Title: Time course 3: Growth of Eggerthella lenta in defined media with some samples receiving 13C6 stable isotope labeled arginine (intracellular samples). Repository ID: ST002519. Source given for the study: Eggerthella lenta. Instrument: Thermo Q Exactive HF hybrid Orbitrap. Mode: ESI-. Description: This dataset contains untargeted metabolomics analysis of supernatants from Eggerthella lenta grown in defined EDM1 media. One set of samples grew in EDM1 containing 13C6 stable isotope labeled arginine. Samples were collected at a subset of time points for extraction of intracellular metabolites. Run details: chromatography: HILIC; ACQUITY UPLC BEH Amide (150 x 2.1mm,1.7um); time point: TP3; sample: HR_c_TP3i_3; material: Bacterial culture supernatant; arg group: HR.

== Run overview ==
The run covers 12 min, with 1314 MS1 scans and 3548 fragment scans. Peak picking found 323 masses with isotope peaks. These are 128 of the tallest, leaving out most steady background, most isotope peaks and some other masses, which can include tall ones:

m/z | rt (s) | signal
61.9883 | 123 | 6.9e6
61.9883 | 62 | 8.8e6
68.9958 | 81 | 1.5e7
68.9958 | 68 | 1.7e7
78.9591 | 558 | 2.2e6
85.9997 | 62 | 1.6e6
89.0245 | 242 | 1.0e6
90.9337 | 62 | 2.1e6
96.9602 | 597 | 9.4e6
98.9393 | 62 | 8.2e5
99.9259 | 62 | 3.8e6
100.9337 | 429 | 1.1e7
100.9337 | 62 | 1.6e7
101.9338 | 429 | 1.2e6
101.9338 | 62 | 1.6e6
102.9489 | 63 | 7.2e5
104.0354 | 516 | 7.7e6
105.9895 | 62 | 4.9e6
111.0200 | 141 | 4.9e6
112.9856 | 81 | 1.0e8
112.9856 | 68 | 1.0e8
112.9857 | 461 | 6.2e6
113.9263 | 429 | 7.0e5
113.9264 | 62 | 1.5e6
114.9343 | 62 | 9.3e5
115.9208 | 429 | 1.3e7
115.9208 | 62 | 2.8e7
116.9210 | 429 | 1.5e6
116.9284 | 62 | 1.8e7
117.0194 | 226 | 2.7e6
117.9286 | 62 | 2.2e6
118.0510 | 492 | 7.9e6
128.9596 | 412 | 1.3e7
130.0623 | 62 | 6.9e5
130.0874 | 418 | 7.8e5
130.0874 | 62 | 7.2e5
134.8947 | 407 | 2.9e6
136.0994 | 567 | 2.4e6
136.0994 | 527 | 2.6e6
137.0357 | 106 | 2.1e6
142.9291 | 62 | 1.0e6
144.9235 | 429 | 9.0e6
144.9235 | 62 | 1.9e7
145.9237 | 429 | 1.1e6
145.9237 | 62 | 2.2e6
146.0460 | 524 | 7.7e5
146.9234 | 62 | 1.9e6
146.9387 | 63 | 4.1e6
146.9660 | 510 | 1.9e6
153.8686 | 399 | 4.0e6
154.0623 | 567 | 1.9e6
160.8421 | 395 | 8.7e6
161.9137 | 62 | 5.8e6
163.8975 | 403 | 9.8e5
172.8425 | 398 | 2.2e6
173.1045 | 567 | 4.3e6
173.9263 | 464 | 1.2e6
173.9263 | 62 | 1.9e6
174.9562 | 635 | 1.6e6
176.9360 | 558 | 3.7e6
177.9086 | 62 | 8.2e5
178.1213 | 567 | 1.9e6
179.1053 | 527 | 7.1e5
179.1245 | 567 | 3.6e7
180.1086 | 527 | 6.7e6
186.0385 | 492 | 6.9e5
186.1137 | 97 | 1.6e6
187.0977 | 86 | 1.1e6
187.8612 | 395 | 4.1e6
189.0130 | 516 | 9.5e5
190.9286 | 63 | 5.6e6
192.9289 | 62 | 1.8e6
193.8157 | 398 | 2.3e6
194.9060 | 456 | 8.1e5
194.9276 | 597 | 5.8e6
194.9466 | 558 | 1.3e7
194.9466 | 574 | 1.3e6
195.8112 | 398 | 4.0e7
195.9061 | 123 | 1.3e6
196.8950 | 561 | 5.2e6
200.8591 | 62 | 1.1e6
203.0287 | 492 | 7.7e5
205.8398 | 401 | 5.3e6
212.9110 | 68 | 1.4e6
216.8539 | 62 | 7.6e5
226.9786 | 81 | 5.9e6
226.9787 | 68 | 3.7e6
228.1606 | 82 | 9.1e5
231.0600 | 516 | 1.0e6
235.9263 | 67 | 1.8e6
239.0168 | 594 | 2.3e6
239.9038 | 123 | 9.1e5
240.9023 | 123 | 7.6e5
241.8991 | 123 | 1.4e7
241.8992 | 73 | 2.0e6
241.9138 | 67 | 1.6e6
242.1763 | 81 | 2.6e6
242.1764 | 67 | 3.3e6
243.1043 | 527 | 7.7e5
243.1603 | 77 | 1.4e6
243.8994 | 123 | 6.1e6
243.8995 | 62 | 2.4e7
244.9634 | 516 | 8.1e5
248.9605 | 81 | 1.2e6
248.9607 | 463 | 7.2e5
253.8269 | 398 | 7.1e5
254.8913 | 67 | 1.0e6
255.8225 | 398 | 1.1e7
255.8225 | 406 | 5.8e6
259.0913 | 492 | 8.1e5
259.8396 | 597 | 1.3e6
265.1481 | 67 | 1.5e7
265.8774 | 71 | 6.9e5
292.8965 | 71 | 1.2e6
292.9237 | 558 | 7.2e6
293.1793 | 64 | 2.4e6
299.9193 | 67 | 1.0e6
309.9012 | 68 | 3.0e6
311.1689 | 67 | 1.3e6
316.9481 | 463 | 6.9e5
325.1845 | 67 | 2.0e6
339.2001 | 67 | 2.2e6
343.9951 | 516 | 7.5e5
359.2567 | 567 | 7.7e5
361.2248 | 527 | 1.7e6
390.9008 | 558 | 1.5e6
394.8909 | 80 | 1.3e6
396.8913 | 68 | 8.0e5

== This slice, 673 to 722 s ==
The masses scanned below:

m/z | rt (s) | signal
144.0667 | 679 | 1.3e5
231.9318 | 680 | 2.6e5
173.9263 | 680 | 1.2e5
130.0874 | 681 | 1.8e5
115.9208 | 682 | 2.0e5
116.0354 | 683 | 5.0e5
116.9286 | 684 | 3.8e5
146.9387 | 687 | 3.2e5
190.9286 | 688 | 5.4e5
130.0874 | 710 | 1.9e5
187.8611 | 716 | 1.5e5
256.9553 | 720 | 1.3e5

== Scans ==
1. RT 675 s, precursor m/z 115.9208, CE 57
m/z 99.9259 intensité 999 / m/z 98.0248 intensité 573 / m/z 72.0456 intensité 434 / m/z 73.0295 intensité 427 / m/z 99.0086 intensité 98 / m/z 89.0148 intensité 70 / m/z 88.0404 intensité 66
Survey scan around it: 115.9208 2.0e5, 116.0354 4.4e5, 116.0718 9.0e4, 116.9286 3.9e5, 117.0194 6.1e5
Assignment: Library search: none. No confident formula. The spectrum may be mixed.

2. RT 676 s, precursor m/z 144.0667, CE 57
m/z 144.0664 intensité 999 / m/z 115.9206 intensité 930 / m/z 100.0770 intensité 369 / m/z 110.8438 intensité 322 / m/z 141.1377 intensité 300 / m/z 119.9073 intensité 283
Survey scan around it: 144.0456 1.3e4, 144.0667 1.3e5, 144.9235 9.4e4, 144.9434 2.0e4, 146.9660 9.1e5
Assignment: Ion C6H10NO3-, likely [M-H]- of C6H11NO3; structure open.

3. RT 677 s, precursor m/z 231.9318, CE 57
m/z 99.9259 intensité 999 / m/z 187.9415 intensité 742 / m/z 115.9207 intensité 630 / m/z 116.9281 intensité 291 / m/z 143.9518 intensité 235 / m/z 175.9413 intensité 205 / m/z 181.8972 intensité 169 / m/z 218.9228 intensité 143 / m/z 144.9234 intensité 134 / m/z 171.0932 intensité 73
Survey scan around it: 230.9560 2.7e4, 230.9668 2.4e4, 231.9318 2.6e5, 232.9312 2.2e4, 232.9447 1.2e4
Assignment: Reads as inorganic or metal-containing ion.

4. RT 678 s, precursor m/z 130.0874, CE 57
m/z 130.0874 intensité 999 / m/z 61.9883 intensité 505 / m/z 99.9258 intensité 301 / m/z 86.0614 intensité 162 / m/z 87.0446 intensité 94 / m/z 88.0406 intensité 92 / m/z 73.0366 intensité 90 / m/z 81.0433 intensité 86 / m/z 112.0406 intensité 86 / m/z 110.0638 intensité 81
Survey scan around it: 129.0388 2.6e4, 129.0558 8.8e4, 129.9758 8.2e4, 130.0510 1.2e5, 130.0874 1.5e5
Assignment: Ion formula C6H12NO2-; adduct and structure open. The spectrum may be mixed.

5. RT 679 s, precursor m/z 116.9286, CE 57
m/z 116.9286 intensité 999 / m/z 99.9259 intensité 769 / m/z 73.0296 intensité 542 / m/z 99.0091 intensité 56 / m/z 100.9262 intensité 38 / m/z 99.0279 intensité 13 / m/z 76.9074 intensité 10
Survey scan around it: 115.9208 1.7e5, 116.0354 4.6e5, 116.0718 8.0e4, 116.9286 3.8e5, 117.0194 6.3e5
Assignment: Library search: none. No confident formula. The spectrum may be mixed.

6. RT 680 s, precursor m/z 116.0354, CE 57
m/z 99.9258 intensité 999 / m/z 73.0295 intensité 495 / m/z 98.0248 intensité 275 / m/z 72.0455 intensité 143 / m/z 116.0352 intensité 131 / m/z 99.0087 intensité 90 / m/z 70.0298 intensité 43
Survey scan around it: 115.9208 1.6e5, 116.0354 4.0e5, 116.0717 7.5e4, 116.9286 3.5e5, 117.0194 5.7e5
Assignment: Ion formula C4H6NO3-; adduct and structure open.

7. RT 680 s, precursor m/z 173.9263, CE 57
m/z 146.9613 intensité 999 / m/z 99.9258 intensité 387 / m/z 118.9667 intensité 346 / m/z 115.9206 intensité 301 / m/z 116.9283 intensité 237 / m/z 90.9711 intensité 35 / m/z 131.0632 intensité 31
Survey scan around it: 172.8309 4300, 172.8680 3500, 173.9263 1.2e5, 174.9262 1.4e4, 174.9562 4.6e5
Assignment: Reads as inorganic or metal-containing ion.

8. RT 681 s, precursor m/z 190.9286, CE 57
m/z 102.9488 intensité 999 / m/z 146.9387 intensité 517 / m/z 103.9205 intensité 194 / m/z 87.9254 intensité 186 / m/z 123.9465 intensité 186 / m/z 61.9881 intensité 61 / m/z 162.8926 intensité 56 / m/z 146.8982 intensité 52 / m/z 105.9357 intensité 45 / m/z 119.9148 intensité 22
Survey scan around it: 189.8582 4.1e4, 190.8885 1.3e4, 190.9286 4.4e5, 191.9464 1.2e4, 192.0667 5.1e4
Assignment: Reads as inorganic or metal-containing ion.

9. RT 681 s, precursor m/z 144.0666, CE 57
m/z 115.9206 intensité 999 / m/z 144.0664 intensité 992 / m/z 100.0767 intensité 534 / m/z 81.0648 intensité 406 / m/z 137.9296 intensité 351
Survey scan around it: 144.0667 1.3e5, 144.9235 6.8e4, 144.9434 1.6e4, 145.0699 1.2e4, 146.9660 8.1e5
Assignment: Ion formula C6H10NO3-; adduct and structure open. This scan alone may not settle the call.

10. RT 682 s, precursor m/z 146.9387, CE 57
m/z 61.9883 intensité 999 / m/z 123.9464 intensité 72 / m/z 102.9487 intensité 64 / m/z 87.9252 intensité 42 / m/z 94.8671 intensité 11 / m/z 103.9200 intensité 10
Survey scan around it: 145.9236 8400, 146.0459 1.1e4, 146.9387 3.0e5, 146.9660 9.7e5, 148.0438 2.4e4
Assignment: Reads as inorganic or metal-containing ion. The spectrum may be mixed.

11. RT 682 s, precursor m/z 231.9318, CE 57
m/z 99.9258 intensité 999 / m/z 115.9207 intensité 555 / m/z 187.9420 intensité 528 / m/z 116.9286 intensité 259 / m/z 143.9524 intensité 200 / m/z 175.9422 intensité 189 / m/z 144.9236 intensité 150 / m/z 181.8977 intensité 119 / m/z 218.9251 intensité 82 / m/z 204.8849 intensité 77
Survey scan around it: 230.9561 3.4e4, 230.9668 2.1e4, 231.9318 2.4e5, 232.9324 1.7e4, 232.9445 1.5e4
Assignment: Reads as inorganic or metal-containing ion.

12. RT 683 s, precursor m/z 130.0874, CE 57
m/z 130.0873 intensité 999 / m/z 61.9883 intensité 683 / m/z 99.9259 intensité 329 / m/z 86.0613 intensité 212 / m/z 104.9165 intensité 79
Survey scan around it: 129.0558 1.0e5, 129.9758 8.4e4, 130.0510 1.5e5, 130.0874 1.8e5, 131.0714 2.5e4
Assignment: Ion formula probably C6H12NO2-. The spectrum may be mixed.

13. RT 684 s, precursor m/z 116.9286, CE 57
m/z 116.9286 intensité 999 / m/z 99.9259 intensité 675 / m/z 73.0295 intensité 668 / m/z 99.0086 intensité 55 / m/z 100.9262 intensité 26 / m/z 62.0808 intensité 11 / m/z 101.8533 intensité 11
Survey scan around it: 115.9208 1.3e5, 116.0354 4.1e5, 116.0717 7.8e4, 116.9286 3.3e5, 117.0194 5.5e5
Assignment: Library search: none. No confident formula. The spectrum may be mixed.

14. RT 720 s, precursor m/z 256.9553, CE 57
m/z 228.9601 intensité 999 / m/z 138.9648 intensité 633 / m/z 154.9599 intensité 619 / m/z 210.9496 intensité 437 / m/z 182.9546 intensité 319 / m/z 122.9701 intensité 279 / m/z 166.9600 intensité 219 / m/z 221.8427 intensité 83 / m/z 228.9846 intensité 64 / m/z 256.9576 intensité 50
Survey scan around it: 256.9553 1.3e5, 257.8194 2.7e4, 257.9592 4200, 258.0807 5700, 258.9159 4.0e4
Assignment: Reads as inorganic or metal-containing ion.

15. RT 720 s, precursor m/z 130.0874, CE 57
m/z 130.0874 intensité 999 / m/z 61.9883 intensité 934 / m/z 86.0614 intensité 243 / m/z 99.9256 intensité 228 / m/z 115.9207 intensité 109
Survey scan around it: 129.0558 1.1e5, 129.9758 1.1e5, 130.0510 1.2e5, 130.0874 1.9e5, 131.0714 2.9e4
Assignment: Ion formula C6H12NO2-; adduct and structure open. This scan alone may not settle the call. Much of the strong signal is not assigned to this ion. The spectrum may be mixed.

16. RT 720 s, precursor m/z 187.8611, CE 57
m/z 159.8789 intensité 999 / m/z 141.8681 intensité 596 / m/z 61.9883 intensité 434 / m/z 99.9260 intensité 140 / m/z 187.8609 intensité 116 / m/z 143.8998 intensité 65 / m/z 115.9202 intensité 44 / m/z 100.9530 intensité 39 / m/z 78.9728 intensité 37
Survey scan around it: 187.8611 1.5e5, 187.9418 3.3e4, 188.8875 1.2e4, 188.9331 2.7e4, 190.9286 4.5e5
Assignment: Reads as inorganic or metal-containing ion.

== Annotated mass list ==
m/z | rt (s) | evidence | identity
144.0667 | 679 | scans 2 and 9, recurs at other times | probably C6H11NO3 [M-H]- (perhaps background, or a peak's tail)
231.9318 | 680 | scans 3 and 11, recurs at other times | probably an inorganic or metal-containing ion (perhaps background, or a peak's tail)
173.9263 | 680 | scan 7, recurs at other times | probably an inorganic or metal-containing ion (perhaps background, or a peak's tail)
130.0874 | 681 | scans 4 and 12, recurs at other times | probably C6H12NO2- (the spectrum may be mixed) (perhaps background, or a peak's tail)
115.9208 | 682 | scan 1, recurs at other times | unassigned (perhaps background, or a peak's tail)
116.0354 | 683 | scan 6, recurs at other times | probably C4H6NO3- (perhaps background, or a peak's tail)
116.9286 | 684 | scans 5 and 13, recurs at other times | unassigned (perhaps background, or a peak's tail)
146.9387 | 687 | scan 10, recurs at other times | probably an inorganic or metal-containing ion (perhaps background, or a peak's tail)
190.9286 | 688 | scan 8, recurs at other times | probably an inorganic or metal-containing ion (perhaps background, or a peak's tail)
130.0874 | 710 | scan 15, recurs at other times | probably C6H12NO2- (the spectrum may be mixed) (perhaps background, or a peak's tail)
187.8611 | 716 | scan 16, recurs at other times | probably an inorganic or metal-containing ion (perhaps background, or a peak's tail)
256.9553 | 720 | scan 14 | probably an inorganic or metal-containing ion